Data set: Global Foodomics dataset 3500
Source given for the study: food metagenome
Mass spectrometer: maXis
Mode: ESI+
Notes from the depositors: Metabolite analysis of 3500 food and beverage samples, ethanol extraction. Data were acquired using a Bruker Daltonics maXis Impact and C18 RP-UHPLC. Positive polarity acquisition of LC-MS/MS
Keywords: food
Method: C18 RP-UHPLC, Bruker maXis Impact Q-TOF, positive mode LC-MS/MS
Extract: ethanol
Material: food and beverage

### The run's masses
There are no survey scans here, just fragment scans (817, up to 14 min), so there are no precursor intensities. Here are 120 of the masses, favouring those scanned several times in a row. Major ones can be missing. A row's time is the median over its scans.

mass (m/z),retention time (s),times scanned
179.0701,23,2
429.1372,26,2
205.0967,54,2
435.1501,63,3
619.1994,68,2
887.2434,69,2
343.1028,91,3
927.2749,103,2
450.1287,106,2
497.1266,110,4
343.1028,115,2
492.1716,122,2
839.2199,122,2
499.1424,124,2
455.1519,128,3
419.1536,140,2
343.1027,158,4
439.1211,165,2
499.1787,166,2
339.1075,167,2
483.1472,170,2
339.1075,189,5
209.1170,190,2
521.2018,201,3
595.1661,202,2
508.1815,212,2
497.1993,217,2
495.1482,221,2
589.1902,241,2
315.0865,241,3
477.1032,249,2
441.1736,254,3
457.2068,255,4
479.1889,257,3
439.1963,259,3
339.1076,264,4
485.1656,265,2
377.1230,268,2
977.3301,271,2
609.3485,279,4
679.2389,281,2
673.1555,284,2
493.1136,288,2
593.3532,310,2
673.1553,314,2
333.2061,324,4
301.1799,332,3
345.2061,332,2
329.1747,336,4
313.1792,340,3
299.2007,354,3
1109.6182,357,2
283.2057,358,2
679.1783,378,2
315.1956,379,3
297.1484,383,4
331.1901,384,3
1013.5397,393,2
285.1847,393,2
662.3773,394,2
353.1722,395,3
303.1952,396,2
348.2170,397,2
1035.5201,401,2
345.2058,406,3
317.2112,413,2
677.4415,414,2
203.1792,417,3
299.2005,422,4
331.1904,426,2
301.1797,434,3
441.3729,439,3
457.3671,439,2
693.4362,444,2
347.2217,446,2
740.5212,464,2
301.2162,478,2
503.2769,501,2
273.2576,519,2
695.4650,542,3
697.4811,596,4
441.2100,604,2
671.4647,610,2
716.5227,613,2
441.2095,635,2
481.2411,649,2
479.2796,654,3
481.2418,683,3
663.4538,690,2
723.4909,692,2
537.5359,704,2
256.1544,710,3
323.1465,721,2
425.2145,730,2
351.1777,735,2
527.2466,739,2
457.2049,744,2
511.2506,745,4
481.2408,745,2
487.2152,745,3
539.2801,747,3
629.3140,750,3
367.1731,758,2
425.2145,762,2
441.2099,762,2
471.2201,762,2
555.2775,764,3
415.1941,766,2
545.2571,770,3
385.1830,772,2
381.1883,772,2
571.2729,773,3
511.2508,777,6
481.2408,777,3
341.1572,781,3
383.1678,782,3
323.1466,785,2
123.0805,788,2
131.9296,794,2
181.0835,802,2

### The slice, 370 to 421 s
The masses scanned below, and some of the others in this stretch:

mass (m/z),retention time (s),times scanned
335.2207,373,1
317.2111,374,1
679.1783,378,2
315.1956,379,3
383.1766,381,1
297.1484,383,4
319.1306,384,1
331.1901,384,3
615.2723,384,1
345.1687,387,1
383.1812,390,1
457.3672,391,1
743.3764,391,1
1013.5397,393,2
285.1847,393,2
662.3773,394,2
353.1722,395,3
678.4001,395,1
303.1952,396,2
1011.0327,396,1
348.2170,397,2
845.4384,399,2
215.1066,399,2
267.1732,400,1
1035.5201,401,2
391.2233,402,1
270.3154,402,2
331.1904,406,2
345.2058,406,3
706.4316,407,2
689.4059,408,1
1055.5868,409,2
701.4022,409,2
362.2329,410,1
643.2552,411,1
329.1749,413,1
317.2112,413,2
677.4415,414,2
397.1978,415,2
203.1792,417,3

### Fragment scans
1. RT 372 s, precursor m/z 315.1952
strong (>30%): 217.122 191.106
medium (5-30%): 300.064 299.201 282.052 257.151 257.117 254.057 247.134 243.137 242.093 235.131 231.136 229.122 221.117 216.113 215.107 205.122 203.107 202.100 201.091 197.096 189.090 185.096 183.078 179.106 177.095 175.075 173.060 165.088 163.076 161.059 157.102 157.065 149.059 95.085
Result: The ion is C20H27O3+. Estimated probability 0.99.

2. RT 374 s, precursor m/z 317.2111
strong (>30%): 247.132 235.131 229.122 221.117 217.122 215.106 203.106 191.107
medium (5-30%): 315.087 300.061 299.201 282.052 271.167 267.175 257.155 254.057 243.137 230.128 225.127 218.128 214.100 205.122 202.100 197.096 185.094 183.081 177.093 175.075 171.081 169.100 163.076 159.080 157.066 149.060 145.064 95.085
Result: Ion C20H29O3+, likely [M+H]+ of C20H28O3; structure open. Estimated probability 0.91.
Chance of each structure:
CC1(C(=O)O)CCCC2(C)C3=CCC4CC3(CCC12)CC4(O)CO as [M+H-H2O]+ 0.09
Royleanone, CC(C)C1=C(O)C(=O)C2=C(CCC3C(C)(C)CCCC23C)C1=O as [M+H]+ 0.07
11-Hydroxysugiol, CC(C)c1cc2c(c(O)c1O)C1(C)CCCC(C)(C)C1CC2=O as [M+H]+ 0.07
20-deoxocarnosol, CC(C)c1cc2c(c(O)c1O)C13CCCC(C)(C)C1CC2OC3 as [M+H]+ 0.06
other 0.71

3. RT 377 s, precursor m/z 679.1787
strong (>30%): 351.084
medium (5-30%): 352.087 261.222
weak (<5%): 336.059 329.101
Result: The ion is C36H32NaO12+. Estimated probability 0.90.

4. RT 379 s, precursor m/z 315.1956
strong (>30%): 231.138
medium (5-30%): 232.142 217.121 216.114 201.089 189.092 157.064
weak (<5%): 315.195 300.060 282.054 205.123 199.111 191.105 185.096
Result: The ion is C20H27O3+. Estimated probability 0.98.

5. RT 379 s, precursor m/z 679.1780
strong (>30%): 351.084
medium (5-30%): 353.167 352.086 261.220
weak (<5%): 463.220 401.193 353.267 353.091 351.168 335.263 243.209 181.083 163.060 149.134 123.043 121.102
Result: The ion is C36H32NaO12+. Estimated probability 0.90.

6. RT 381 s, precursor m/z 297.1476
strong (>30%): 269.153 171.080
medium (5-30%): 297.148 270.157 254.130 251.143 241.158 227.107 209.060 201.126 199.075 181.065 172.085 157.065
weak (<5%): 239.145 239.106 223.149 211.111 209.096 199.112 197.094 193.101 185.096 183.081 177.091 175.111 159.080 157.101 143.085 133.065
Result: Ion C19H21O3+, likely [M+H]+ of C19H20O3; structure open. Estimated probability 0.83.
Chance of each structure for C19H20O3 [M+H]+:
CC1=COC2c3ccc4c(c3C(=O)C(=O)C12)CCCC4(C)C 0.26
CC1(C)CCCc2c1ccc1c3c(c(=O)oc(=O)c21)CCC3 (in silico) 0.04
other 0.70

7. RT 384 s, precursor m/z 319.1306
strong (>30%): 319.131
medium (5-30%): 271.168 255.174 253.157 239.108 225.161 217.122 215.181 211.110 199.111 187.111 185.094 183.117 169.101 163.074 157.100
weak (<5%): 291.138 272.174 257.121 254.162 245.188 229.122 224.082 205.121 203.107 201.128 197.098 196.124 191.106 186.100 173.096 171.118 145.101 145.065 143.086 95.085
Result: Appears at about the same time as scan 6, and the two masses fit one molecule, C19H20O3, as [M+H]+ there and [M+Na]+ here. The ion is then C19H20NaO3+.

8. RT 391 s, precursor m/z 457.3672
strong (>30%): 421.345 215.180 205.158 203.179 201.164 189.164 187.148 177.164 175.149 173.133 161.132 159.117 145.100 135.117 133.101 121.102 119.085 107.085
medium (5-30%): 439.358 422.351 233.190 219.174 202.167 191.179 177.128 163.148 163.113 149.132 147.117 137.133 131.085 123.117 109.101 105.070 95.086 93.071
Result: Ion C30H49O3+, likely [M+H]+ of C30H48O3; structure open. Estimated probability 0.74. Class: Prenol lipids.

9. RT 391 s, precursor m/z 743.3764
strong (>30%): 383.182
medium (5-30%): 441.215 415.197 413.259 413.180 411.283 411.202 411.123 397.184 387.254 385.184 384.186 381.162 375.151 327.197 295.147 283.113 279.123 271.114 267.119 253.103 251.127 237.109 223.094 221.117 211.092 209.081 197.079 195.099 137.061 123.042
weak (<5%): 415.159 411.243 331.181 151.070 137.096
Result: Best ion formula, uncertain: C42H56NaO10+. Estimated probability 0.58.

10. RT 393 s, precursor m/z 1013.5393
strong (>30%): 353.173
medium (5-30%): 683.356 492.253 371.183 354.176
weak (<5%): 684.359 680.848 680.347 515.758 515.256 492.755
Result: Best ion formula, uncertain: C48H87O18P2+. Another ion of the same compound would help confirm this. Estimated probability 0.50.

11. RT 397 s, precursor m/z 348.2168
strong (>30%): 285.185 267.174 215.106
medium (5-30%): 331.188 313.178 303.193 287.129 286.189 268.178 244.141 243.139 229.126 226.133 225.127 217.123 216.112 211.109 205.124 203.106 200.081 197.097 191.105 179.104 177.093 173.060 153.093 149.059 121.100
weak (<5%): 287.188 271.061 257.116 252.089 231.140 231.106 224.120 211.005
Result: The ion is C20H30NO4+. Another ion of the same compound would help confirm this. Estimated probability 0.97.

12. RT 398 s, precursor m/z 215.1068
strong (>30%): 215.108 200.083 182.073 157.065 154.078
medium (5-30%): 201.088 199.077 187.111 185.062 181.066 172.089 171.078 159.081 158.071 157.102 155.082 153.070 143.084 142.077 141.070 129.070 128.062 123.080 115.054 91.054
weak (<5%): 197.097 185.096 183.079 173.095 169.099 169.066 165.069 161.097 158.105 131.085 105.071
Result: The ion is C14H15O2+. Estimated probability 1.00.

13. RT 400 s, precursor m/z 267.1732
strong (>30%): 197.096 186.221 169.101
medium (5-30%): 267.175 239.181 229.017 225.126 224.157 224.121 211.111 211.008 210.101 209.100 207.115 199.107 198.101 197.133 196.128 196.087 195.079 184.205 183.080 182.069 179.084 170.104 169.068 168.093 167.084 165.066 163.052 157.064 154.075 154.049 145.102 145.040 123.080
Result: Precursor loses C3H6 to 225.126, C4H8 to 211.111. Low-mass fragments fit 169.101 C13H13+, 123.080 C8H11O+.

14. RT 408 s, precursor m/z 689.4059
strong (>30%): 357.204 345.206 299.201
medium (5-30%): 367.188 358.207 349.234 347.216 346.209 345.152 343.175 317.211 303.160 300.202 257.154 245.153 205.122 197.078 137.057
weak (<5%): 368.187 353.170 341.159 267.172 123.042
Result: The ion is C42H57O8+. Estimated probability 0.93.

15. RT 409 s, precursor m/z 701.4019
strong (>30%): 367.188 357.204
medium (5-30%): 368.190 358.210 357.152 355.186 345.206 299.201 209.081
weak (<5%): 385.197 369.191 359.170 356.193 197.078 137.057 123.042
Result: Best ion formula, uncertain: C41H58NaO8+. Estimated probability 0.53.

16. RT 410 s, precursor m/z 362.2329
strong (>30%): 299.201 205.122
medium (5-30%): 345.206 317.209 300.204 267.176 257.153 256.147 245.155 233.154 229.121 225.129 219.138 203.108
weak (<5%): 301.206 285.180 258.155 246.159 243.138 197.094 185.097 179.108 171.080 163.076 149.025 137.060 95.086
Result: Ion C21H32NO4+, likely [M+NH4]+ of C21H28O4; structure open. Estimated probability 0.84.
Chance of each structure for C21H28O4 [M+NH4]+:
Triptobenzene H, COc1c(C(C)C)cc(O)c2c1CCC1C(C)=C(C(=O)O)CCC21C 0.39
COc1cc2c(c(O)c1C(C)C)CCC1C(C)=C(C(=O)O)CCC21C 0.10
COc1c(C(C)C)cc2c(c1O)C13CCC(OC1=O)C(C)(C)C3CC2 0.06
COc1c(C(C)C)cc2c(c1O)CC13CCCC(C)(C(=O)O1)C3CC2 0.05
other 0.40

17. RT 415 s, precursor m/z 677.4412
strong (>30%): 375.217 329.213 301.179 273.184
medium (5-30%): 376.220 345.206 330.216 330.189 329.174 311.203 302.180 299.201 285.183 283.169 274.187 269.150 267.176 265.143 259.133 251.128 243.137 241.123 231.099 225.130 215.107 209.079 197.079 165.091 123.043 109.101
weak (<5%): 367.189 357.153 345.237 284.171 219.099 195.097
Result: Tentative formulas, best first: C37H66NaO7S+, score 0.20. Low-mass fragments fit 109.101 C8H13+.

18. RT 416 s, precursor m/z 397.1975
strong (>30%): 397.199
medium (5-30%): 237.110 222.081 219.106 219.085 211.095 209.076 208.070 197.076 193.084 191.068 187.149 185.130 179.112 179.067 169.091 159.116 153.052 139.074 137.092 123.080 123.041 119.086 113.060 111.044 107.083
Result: Best ion formula, uncertain: C22H30NaO5+. This scan alone may not settle the call. Estimated probability 0.81.

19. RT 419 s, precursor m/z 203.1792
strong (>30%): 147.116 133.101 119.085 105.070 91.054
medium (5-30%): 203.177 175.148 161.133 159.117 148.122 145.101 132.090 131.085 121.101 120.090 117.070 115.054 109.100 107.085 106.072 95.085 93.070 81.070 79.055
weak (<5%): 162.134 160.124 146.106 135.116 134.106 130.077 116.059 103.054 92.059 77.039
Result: The ion is C15H23+. Estimated probability 1.00.

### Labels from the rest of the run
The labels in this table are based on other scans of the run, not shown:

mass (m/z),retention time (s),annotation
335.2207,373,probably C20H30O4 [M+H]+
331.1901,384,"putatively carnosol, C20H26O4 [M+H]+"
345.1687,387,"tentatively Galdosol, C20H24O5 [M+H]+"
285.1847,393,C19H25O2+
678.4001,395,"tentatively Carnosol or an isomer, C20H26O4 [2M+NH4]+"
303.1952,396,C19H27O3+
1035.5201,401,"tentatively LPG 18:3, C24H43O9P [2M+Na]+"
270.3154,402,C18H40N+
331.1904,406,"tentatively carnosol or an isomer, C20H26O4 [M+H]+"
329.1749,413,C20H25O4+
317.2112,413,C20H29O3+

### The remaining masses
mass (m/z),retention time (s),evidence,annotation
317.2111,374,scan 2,probably C20H28O3 [M+H]+
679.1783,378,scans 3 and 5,C36H32NaO12+
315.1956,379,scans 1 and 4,C20H27O3+
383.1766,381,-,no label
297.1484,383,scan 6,probably C19H20O3 [M+H]+
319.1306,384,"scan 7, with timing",probably [M+Na]+ of the molecule that gives 297.1484 (C19H20O3)
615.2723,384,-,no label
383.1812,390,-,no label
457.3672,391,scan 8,probably C30H48O3 [M+H]+
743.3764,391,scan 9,tentatively C42H56NaO10+
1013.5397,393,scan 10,tentatively C48H87O18P2+
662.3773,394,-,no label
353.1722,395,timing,probably [M+Na]+ of the molecule that gives 678.4001 (tentatively Carnosol or an isomer)
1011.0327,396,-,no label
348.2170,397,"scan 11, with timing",probably [M+NH4]+ of the molecule that gives 678.4001 (tentatively Carnosol or an isomer)
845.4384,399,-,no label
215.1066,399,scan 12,C14H15O2+
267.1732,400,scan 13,no label
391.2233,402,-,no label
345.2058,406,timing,probably [M+H]+ of the molecule that gives 362.2329 (C21H28O4)
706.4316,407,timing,probably [2M+NH4]+ of the molecule that gives 362.2329 (C21H28O4)
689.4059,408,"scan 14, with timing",probably [2M+H]+ of the molecule that gives 362.2329 (C21H28O4)
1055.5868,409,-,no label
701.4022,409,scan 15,tentatively C41H58NaO8+
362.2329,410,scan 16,probably C21H28O4 [M+NH4]+
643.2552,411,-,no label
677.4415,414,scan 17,no label
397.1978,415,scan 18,tentatively C22H30NaO5+
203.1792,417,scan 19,C15H23+

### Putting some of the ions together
- At 383 s, 2 masses probably come from one molecule, C19H20O3: 297.1484 [M+H]+ and 319.1306 [M+Na]+.
- At 395 s, 3 masses probably come from one molecule, tentatively Carnosol or an isomer (C20H26O4): 678.4001 [2M+NH4]+, 353.1722 [M+Na]+ and 348.2170 [M+NH4]+.
- At 410 s, 4 masses probably come from one molecule, C21H28O4: 362.2329 [M+NH4]+, 345.2058 [M+H]+, 689.4059 [2M+H]+ and 706.4316 [2M+NH4]+.